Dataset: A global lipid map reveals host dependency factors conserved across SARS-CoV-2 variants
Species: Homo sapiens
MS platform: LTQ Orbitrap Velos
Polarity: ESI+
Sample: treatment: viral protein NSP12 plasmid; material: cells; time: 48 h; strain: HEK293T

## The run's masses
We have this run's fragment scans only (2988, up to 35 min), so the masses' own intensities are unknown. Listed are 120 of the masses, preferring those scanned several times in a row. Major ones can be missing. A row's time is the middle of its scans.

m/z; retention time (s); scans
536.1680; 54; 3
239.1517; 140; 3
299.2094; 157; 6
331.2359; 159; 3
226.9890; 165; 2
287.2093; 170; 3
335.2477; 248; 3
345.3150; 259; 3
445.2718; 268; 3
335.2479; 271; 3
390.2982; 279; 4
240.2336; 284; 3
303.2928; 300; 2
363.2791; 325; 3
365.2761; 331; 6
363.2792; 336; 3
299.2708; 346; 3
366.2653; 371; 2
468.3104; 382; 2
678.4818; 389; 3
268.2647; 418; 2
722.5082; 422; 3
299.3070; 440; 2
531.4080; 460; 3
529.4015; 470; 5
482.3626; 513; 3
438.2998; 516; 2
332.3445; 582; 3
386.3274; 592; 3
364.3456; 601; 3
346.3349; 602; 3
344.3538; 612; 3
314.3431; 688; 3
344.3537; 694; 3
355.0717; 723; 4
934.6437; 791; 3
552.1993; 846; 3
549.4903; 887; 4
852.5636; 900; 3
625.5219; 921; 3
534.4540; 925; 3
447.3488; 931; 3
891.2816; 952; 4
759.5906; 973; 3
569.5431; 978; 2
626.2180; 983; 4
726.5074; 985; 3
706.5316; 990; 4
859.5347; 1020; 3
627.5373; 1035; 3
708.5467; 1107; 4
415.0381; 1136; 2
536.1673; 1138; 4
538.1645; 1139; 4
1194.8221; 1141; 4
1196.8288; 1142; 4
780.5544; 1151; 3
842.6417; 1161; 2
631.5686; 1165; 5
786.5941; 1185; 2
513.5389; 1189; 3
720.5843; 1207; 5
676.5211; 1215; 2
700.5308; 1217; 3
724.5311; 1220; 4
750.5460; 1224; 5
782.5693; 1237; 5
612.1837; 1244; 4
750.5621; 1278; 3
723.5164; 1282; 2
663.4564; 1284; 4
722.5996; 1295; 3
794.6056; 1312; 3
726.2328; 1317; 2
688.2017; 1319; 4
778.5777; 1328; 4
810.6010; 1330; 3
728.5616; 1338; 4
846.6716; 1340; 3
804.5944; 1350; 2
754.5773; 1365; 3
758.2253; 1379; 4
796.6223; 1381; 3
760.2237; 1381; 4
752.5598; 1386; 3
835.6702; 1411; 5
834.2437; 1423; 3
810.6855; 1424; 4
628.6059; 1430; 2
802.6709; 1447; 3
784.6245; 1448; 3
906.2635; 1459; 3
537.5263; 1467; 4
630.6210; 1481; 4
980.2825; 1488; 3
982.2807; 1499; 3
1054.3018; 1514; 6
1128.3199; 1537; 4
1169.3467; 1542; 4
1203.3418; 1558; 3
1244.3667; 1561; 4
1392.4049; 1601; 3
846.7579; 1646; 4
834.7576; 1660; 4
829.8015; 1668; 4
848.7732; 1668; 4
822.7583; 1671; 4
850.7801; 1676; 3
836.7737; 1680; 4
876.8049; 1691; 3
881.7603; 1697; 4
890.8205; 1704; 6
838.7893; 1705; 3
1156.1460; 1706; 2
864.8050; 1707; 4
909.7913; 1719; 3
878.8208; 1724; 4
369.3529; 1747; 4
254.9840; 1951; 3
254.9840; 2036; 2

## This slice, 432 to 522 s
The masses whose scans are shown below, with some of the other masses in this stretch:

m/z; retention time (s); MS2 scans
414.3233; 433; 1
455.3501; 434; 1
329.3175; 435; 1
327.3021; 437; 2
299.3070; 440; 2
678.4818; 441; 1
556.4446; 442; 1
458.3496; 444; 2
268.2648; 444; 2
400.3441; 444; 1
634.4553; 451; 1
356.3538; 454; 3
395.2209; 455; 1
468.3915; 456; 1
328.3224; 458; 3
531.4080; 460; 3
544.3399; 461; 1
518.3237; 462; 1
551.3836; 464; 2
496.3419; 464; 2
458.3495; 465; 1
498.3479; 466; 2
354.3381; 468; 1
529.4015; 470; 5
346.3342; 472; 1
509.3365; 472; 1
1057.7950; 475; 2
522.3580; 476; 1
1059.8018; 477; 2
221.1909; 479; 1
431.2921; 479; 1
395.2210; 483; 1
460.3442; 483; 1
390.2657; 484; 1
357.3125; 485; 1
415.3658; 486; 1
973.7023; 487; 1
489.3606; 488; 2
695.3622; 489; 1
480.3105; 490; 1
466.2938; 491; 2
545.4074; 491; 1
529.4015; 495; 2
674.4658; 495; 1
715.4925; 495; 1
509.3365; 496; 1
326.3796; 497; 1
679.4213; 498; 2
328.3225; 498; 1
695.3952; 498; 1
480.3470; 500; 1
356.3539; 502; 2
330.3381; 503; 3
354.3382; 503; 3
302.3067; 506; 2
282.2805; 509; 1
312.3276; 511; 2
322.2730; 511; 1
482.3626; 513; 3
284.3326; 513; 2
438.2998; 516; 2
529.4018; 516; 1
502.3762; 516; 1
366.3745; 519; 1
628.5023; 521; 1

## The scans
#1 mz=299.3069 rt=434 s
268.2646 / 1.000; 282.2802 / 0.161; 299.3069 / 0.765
Likely formula C18H38N2O ([M+H]+, ion C18H39N2O+). (p = 1.00).
Peak assignments:
- m/z 268.2646 C17H34NO+ loss of CH5N
- m/z 282.2802 C18H36NO+ loss of NH3
- m/z 299.3069 C18H39N2O+ precursor
Possible structures for C18H38N2O [M+H]+ (probability):
- N-[3-(methylamino)propyl]tetradecanamide, CCCCCCCCCCCCCC(=O)NCCCNC, p=42%
- other, p=58%

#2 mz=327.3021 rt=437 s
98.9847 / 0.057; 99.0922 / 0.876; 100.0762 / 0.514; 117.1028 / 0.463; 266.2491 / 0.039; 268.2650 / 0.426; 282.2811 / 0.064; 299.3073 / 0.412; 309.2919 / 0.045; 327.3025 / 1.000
Likely formula C19H38N2O2 ([M+H]+, ion C19H39N2O2+). (p = 0.85).
Peak assignments:
- m/z 99.0922 C5H11N2+
- m/z 100.0762 C5H10NO+
- m/z 117.1028 C5H13N2O+
- m/z 266.2491 C17H32NO+ loss of C2H7NO
- m/z 268.2650 C17H34NO+ loss of C2H5NO
- m/z 282.2811 C18H36NO+ loss of CH3NO
- m/z 299.3073 C18H39N2O+ loss of CO
- m/z 309.2919 C19H37N2O+ loss of H2O
- m/z 327.3025 C19H39N2O2+ precursor

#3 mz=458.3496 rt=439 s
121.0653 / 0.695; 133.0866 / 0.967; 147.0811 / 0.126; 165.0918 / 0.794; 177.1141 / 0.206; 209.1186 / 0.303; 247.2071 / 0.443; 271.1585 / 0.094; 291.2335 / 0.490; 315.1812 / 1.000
Likely formula C25H44O6 ([M+NH4]+, ion C25H48NO6+). (p = 0.99).
Peak assignments:
- m/z 121.0653 C8H9O+
- m/z 147.0811 C10H11O+
- m/z 165.0918 C10H13O2+
- m/z 209.1186 C12H17O3+
- m/z 247.2071 C17H27O+
- m/z 315.1812 C16H27O6+
Possible structures for C25H44O6 [M+NH4]+ (probability):
- CCCCCCC(C)(C)c1ccc(OCCOCCOCCOCCOCCO)cc1, p=43%
- CCCCCCCCCc1ccc(OCCOCCOCCOCCOCCO)cc1, p=11%
- CCCCCC(C)(CC)c1ccc(OCCOCCOCCOCCOCCO)cc1, p=4%
- CCC(C)CCC(CC)c1ccc(OCCOCCOCCOCCOCCO)cc1, p=4%
- other, p=38%

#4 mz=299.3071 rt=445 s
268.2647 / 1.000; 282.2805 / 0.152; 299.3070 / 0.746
Likely formula C18H38N2O ([M+H]+, ion C18H39N2O+). (p = 1.00).
Peak assignments:
- m/z 268.2647 C17H34NO+ loss of CH5N
- m/z 282.2805 C18H36NO+ loss of NH3
- m/z 299.3070 C18H39N2O+ precursor
Possible structures for C18H38N2O [M+H]+ (probability):
- N-[3-(methylamino)propyl]tetradecanamide, CCCCCCCCCCCCCC(=O)NCCCNC, p=44%
- other, p=56%

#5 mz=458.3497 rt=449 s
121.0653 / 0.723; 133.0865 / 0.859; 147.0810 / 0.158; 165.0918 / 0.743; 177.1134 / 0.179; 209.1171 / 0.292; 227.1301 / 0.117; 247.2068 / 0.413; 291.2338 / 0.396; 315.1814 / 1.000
Likely formula C25H44O6 ([M+NH4]+, ion C25H48NO6+). (p = 0.99).
Peak assignments:
- m/z 121.0653 C8H9O+
- m/z 147.0810 C10H11O+
- m/z 165.0918 C10H13O2+
- m/z 247.2068 C17H27O+
- m/z 315.1814 C16H27O6+
Possible structures for C25H44O6 [M+NH4]+ (probability):
- CCCCCCC(C)(C)c1ccc(OCCOCCOCCOCCOCCO)cc1, p=43%
- CCCCCCCCCc1ccc(OCCOCCOCCOCCOCCO)cc1, p=11%
- CCCCCC(C)(CC)c1ccc(OCCOCCOCCOCCOCCO)cc1, p=4%
- CCC(C)CCC(CC)c1ccc(OCCOCCOCCOCCOCCO)cc1, p=4%
- other, p=38%

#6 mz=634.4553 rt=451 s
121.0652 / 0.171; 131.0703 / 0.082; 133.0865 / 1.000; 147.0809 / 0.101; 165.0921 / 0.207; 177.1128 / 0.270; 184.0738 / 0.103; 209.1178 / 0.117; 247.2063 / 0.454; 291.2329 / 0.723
Nonoxynol-9, CCCCCCCCCc1ccc(OCCOCCOCCOCCOCCOCCOCCOCCOCCO)cc1 or a close isomer (C33H60O10, [M+NH4]+). (p = 0.99).
Peak assignments:
- m/z 121.0652 C8H9O+
- m/z 131.0703 C6H11O3+
- m/z 133.0865 C6H13O3+
- m/z 147.0809 C10H11O+
- m/z 165.0921 C10H13O2+
- m/z 177.1128 C8H17O4+
- m/z 209.1178 C12H17O3+
- m/z 247.2063 C17H27O+
- m/z 291.2329 C19H31O2+
Possible structures for C33H60O10 [M+NH4]+ (probability):
- Nonoxynol-9, CCCCCCCCCc1ccc(OCCOCCOCCOCCOCCOCCOCCOCCOCCO)cc1, p=38%
- CCC(C)CC(C)(CC)c1ccc(OCCOCCOCCOCCOCCOCCOCCOCCOCCO)cc1, p=6%
- CCC(C)CCC(CC)c1ccc(OCCOCCOCCOCCOCCOCCOCCOCCOCCO)cc1, p=5%
- CCCCCCC(C)(C)c1ccc(OCCOCCOCCOCCOCCOCCOCCOCCOCCO)cc1, p=4%
- other, p=47%

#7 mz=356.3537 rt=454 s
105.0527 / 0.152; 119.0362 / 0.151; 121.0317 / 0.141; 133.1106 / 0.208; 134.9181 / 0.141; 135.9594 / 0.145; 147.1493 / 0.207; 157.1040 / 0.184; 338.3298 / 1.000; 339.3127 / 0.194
Ion formula probably C22H46NO2+. Some main peaks are unassigned, so the spectrum may be mixed.

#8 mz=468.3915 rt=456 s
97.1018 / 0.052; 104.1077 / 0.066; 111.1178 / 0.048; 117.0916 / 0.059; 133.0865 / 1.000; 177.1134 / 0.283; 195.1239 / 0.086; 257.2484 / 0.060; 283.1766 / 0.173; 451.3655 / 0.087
Likely formula C24H50O7 ([M+NH4]+, ion C24H54NO7+). (p = 0.99).
Peak assignments:
- m/z 97.1018 C7H13+
- m/z 111.1178 C8H15+
- m/z 117.0916 C6H13O2+
- m/z 195.1239 C8H19O5+
- m/z 257.2484 C16H33O2+
- m/z 283.1766 C12H27O7+
- m/z 451.3655 C24H51O7+ loss of NH3
Possible structures for C24H50O7 [M+NH4]+ (probability):
- Hexaethylene glycol monododecyl ether, CCCCCCCCCCCCOCCOCCOCCOCCOCCOCCO, p=55%
- other, p=45%

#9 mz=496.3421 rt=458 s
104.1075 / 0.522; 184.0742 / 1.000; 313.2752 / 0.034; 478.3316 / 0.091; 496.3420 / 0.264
Fragments are those of a lysophosphatidylcholine. Mass fits LPC 16:0, C24H50NO7P, as [M+H]+.
Peak assignments:
- m/z 104.1075 C5H14NO+
- m/z 184.0742 C5H15NO4P+
- m/z 478.3316 C24H49NO6P+ loss of H2O
- m/z 496.3420 C24H51NO7P+ precursor

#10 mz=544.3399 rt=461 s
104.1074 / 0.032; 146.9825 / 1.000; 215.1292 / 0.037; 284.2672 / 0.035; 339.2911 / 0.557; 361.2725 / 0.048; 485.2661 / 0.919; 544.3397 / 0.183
Likely formula C26H52NO7P ([M+Na]+, ion C26H52NNaO7P+). (p = 0.99).
Peak assignments:
- m/z 146.9825 C2H5NaO4P+
- m/z 339.2911 C21H39O3+
- m/z 361.2725 C21H38NaO3+
- m/z 485.2661 C23H43NaO7P+ loss of C3H9N
- m/z 544.3397 C26H52NNaO7P+ precursor

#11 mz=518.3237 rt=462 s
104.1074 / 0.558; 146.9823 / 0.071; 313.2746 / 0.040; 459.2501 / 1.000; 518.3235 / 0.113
Elutes with scan 9, and together they fit one molecule, C24H50NO7P, as [M+H]+ there and [M+Na]+ here. Probably LPC 16:0, C24H50NO7P, as [M+Na]+. (p = 0.73).
Peak assignments:
- m/z 104.1074 C5H14NO+
- m/z 146.9823 C2H5NaO4P+
- m/z 313.2746 C19H37O3+
- m/z 459.2501 C21H41NaO7P+ loss of C3H9N
- m/z 518.3235 C24H50NNaO7P+ precursor

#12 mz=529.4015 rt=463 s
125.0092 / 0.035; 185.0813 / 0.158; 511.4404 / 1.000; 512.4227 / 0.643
Ion formula probably C32H53N2O4+. A better scan would help confirm this. Some main peaks are unassigned, so the spectrum may be mixed.

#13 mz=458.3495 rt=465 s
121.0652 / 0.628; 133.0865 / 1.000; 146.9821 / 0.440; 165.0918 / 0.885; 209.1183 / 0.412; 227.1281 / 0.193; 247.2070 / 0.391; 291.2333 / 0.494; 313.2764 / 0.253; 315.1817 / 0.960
Likely formula C25H44O6 ([M+NH4]+, ion C25H48NO6+). (p = 0.97).
Peak assignments:
- m/z 121.0652 C8H9O+
- m/z 165.0918 C10H13O2+
- m/z 209.1183 C12H17O3+
- m/z 227.1281 C12H19O4+
- m/z 247.2070 C17H27O+
- m/z 315.1817 C16H27O6+
Possible structures for C25H44O6 [M+NH4]+ (probability):
- CCCCCCC(C)(C)c1ccc(OCCOCCOCCOCCOCCO)cc1, p=43%
- CCCCCCCCCc1ccc(OCCOCCOCCOCCOCCO)cc1, p=11%
- CCCCCC(C)(CC)c1ccc(OCCOCCOCCOCCOCCO)cc1, p=4%
- CCC(C)CCC(CC)c1ccc(OCCOCCOCCOCCOCCO)cc1, p=4%
- other, p=38%

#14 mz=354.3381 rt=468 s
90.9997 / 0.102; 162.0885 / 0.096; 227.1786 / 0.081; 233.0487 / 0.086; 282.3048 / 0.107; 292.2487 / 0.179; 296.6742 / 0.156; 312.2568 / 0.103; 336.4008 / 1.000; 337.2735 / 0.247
Ion formula probably C22H44NO2+. A better scan would help confirm this. Some main peaks are unassigned, so the spectrum may be mixed.

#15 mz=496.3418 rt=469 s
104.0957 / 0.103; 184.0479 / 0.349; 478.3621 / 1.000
Composition C24H51NO7P+; not identified further. A better scan would help confirm this. Some main peaks are unassigned, so the spectrum may be mixed.

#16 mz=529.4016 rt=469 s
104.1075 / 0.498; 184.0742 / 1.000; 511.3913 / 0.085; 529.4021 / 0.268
Level 4: C32H53N2O4+.
Peak assignments:
- m/z 104.1075 C5H14NO+
- m/z 511.3913 C32H51N2O3+ loss of H2O
- m/z 529.4021 C32H53N2O4+ precursor

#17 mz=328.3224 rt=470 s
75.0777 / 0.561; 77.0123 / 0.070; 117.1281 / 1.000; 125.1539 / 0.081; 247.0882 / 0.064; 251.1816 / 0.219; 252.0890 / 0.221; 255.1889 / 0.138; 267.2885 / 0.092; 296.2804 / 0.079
Composition C20H42NO2+; not identified further. Some main peaks are unassigned, so the spectrum may be mixed.

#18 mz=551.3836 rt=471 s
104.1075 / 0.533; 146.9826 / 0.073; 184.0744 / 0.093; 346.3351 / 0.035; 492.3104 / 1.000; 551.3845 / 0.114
Ion formula probably C32H52N2NaO4+. This ion alone may not settle the call. (p = 0.75).
Peak assignments:
- m/z 104.1075 C5H14NO+
- m/z 492.3104 C29H43NNaO4+ loss of C3H9N
- m/z 551.3845 C32H52N2NaO4+ precursor

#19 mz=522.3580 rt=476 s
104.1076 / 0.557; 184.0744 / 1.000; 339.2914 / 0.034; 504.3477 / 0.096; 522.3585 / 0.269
lysophosphatidylcholine; LPC 18:1; C26H52NO7P; [M+H]+.
Peak assignments:
- m/z 104.1076 C5H14NO+
- m/z 184.0744 C5H15NO4P+
- m/z 504.3477 C26H51NO6P+ loss of H2O
- m/z 522.3585 C26H53NO7P+ precursor

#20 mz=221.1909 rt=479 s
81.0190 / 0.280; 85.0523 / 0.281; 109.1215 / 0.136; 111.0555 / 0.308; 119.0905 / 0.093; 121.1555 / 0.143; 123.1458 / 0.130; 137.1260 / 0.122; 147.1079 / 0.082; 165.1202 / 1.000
Ion formula probably C15H25O+. A better scan would help confirm this. Some main peaks are unassigned, so the spectrum may be mixed.

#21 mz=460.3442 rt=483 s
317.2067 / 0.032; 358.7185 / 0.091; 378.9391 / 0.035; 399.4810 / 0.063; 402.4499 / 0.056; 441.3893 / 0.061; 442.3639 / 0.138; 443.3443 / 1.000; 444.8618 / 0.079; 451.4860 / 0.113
Ion formula probably C28H46NO4+. Some main peaks are unassigned, so the spectrum may be mixed.

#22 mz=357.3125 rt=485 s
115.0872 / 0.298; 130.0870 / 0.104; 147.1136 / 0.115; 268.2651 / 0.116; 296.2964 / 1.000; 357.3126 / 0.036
Likely formula C20H40N2O3 ([M+H]+, ion C20H41N2O3+). (p = 0.96). Class: Carboxylic acids and derivatives.
Peak assignments:
- m/z 115.0872 C5H11N2O+
- m/z 130.0870 C6H12NO2+
- m/z 147.1136 C6H15N2O2+
- m/z 268.2651 C17H34NO+ loss of C3H7NO2
- m/z 296.2964 C19H38NO+ loss of CH3NO2
- m/z 357.3126 C20H41N2O3+ precursor
Possible structures for C20H40N2O3 [M+H]+ (probability):
- N6-myristoyl lysine, CCCCCCCCCCCCCC(=O)NCCCCC(N)C(=O)O, p=24%
- 2,5-diaminopentanoic acid pentadecanoic acid, CCCCCCCCCCCCCCC(=O)NC(CCCN)C(=O)O, p=13%
- Lys-C14:0, CCCCCCCCCCCCCC(=O)NC(CCCCN)C(=O)O, p=13%
- other, p=50%

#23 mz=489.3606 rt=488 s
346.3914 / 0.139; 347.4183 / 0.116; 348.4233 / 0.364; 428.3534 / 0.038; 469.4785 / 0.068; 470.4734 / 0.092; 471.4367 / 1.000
Composition C30H49O5+; not identified further. A better scan would help confirm this. Some main peaks are unassigned, so the spectrum may be mixed.

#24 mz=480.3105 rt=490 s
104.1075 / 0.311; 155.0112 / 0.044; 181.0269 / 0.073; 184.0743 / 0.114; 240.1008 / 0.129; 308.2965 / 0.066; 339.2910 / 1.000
Composition C23H47NO7P+; not identified further. (p = 1.00).
Peak assignments:
- m/z 104.1075 C5H14NO+
- m/z 155.0112 C3H8O5P+
- m/z 181.0269 C5H10O5P+
- m/z 184.0743 C5H15NO4P+
- m/z 240.1008 C8H19NO5P+
- m/z 308.2965 C20H38NO+
- m/z 339.2910 C21H39O3+

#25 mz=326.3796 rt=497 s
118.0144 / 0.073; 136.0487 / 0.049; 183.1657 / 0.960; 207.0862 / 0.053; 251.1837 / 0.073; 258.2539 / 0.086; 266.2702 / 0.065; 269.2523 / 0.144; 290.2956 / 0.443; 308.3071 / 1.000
Ion formula probably C22H48N+. Some main peaks are unassigned, so the spectrum may be mixed.

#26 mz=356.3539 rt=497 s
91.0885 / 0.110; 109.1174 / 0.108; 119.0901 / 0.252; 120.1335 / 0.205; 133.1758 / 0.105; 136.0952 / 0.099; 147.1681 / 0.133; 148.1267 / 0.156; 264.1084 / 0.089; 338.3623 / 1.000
Ion formula probably C22H46NO2+. Some main peaks are unassigned, so the spectrum may be mixed.

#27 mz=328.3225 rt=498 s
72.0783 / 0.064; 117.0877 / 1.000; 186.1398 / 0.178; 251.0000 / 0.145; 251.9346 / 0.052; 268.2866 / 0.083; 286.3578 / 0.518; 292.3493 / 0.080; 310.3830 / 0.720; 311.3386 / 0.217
Ion formula probably C20H42NO2+. Some main peaks are unassigned, so the spectrum may be mixed.

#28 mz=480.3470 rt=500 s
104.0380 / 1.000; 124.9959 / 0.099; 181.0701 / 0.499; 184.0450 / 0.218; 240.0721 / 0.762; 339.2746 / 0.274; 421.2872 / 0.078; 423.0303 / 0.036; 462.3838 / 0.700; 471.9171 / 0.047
Composition C24H51NO6P+; not identified further. A better scan would help confirm this.

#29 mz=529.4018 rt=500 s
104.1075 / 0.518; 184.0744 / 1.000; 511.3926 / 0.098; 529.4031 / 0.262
The ion is best explained as C32H53N2O4+.
Peak assignments:
- m/z 104.1075 C5H14NO+
- m/z 511.3926 C32H51N2O3+ loss of H2O
- m/z 529.4031 C32H53N2O4+ precursor

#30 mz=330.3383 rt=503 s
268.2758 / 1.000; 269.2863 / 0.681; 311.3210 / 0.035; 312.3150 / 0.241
Ion formula probably C20H44NO2+. A better scan would help confirm this.

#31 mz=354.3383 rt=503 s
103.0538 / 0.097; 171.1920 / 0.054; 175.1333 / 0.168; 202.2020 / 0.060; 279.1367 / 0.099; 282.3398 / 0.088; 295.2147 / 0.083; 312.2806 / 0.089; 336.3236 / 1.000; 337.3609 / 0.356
Ion formula probably C22H44NO2+.

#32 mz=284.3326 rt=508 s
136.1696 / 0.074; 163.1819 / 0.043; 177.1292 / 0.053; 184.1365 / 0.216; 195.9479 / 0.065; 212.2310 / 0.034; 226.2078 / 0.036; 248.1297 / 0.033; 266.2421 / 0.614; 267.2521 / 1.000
Ion formula probably C19H42N+. Some main peaks are unassigned, so the spectrum may be mixed.

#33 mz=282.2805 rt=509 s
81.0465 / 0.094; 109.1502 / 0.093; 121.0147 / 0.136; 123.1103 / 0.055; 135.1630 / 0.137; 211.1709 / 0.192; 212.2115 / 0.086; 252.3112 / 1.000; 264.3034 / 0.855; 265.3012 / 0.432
Ion formula probably C18H36NO+. Some main peaks are unassigned, so the spectrum may be mixed.

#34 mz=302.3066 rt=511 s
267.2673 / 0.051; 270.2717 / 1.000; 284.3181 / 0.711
Ion formula probably C18H40NO2+. Some main peaks are unassigned, so the spectrum may be mixed.

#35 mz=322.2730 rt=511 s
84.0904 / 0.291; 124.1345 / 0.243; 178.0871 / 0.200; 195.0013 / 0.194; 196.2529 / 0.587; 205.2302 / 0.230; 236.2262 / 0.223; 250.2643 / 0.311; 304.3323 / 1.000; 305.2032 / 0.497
Composition C18H37NNaO2+; not identified further. This ion alone may not settle the call. Some main peaks are unassigned, so the spectrum may be mixed.

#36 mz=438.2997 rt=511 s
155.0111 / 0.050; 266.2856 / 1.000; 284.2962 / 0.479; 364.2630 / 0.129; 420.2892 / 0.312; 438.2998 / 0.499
C21H44NO6P, seen as [M+H]+: LPE O-16:1.
Peak assignments:
- m/z 155.0111 C3H8O5P+
- m/z 266.2856 C18H36N+
- m/z 284.2962 C18H38NO+
- m/z 364.2630 C18H39NO4P+ loss of C3H6O2
- m/z 420.2892 C21H43NO5P+ loss of H2O
- m/z 438.2998 C21H45NO6P+ precursor

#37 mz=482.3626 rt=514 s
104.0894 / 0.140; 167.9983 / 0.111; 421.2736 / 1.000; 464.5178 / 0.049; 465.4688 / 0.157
Composition C24H53NO6P+; not identified further. A better scan would help confirm this. Some main peaks are unassigned, so the spectrum may be mixed.

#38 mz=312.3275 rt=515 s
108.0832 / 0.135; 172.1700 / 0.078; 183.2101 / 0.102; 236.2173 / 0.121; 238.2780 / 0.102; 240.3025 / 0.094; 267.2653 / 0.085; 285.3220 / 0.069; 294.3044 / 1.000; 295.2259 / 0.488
Ion formula probably C20H42NO+. A better scan would help confirm this. Some main peaks are unassigned, so the spectrum may be mixed.

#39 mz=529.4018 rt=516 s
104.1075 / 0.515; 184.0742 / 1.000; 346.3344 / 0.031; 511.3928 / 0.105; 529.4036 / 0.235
Precursor ion composition C32H53N2O4+; no structure assigned.
Peak assignments:
- m/z 104.1075 C5H14NO+
- m/z 511.3928 C32H51N2O3+ loss of H2O
- m/z 529.4036 C32H53N2O4+ precursor

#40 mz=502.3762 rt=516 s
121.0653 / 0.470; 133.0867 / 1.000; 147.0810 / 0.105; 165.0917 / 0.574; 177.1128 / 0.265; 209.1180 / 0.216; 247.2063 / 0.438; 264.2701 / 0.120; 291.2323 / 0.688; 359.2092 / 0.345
[M+NH4]+ of C27H48O7; a weak lead is CCCCCCCCCc1ccc(OCCOCCOCCOCCOCCOCCO)cc1 or something close to it. (p = 0.51).
Peak assignments:
- m/z 121.0653 C8H9O+
- m/z 147.0810 C10H11O+
- m/z 165.0917 C10H13O2+
- m/z 209.1180 C12H17O3+
- m/z 247.2063 C17H27O+
- m/z 264.2701 C18H34N+
- m/z 359.2092 C18H31O7+
Possible structures for C27H48O7 [M+NH4]+ (probability):
- CCCCCCCCCc1ccc(OCCOCCOCCOCCOCCOCCO)cc1, p=37%
- CCCCCCC(C)(C)c1ccc(OCCOCCOCCOCCOCCOCCO)cc1, p=29%
- CCC(C)CCC(CC)c1ccc(OCCOCCOCCOCCOCCOCCO)cc1, p=4%
- other, p=30%

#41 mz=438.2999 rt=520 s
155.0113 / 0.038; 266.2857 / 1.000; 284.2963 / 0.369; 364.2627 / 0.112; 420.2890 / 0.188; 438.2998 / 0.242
C21H44NO6P, seen as [M+H]+: LPE O-16:1.
Peak assignments:
- m/z 155.0113 C3H8O5P+
- m/z 266.2857 C18H36N+
- m/z 284.2963 C18H38NO+
- m/z 364.2627 C18H39NO4P+ loss of C3H6O2
- m/z 420.2890 C21H43NO5P+ loss of H2O
- m/z 438.2998 C21H45NO6P+ precursor

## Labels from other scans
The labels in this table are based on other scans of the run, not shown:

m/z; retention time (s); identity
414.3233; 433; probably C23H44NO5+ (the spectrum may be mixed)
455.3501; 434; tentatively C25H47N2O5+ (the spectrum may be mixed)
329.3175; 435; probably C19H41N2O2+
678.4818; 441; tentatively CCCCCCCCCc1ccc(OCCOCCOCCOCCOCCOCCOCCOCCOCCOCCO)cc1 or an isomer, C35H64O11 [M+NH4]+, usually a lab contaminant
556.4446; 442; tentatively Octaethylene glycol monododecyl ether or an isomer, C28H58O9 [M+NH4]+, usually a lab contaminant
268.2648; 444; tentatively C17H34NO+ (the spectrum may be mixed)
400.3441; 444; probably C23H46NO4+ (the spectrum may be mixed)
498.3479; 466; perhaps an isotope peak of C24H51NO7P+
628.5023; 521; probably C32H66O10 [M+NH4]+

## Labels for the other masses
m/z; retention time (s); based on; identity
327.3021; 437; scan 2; probably C19H38N2O2 [M+H]+
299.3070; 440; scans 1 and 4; probably C18H38N2O [M+H]+
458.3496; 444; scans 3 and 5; probably C25H44O6 [M+NH4]+
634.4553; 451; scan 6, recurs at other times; Nonoxynol-9 or an isomer, C33H60O10 [M+NH4]+, usually a lab contaminant (perhaps background, or a peak's tail)
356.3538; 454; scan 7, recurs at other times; tentatively C22H46NO2+ (the spectrum may be mixed) (perhaps background, or a peak's tail)
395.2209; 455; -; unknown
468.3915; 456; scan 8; probably C24H50O7 [M+NH4]+
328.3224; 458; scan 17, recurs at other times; probably C20H42NO2+ (the spectrum may be mixed) (perhaps background, or a peak's tail)
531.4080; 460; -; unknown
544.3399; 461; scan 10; probably C26H52NO7P [M+Na]+
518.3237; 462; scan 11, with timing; probably [M+Na]+ of the molecule that gives 496.3419 (LPC 16:0)
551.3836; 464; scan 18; tentatively C32H52N2NaO4+
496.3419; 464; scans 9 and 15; LPC 16:0, C24H50NO7P [M+H]+
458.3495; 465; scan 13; probably C25H44O6 [M+NH4]+
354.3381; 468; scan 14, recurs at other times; tentatively C22H44NO2+ (the spectrum may be mixed) (perhaps background, or a peak's tail)
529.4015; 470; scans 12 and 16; tentatively C32H53N2O4+ (the spectrum may be mixed)
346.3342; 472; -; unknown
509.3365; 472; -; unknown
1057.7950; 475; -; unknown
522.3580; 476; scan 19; LPC 18:1, C26H52NO7P [M+H]+
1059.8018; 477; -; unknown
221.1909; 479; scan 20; tentatively C15H25O+ (the spectrum may be mixed)
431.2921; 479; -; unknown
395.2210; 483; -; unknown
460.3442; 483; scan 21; tentatively C28H46NO4+ (the spectrum may be mixed)
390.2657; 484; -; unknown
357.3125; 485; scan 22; probably C20H40N2O3 [M+H]+
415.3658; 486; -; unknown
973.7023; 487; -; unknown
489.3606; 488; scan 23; probably C30H49O5+ (the spectrum may be mixed)
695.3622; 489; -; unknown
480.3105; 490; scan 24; C23H47NO7P+
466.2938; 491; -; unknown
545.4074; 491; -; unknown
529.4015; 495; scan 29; C32H53N2O4+
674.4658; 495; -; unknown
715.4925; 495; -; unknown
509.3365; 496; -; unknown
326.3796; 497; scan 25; tentatively C22H48N+ (the spectrum may be mixed)
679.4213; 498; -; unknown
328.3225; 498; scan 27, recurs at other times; tentatively C20H42NO2+ (the spectrum may be mixed) (perhaps background, or a peak's tail)
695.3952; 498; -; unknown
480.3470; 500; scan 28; probably C24H51NO6P+
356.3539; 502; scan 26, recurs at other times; tentatively C22H46NO2+ (the spectrum may be mixed) (perhaps background, or a peak's tail)
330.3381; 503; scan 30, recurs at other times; tentatively C20H44NO2+ (perhaps background, or a peak's tail)
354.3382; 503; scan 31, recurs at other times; tentatively C22H44NO2+ (perhaps background, or a peak's tail)
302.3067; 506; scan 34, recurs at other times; tentatively C18H40NO2+ (the spectrum may be mixed) (perhaps background, or a peak's tail)
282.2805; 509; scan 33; tentatively C18H36NO+ (the spectrum may be mixed)
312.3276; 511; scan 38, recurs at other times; tentatively C20H42NO+ (the spectrum may be mixed) (perhaps background, or a peak's tail)
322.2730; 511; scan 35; probably C18H37NNaO2+ (the spectrum may be mixed)
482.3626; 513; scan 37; probably C24H53NO6P+ (the spectrum may be mixed)
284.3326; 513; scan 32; tentatively C19H42N+ (the spectrum may be mixed)
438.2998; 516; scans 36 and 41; putatively LPE O-16:1, C21H44NO6P [M+H]+
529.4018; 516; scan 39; C32H53N2O4+
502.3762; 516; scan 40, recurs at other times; tentatively CCCCCCCCCc1ccc(OCCOCCOCCOCCOCCOCCO)cc1 or an isomer, C27H48O7 [M+NH4]+, usually a lab contaminant (perhaps background, or a peak's tail)
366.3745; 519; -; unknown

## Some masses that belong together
- At 464 s, 2 masses probably come from one molecule, LPC 16:0 (C24H50NO7P): 496.3419 [M+H]+ and 518.3237 [M+Na]+.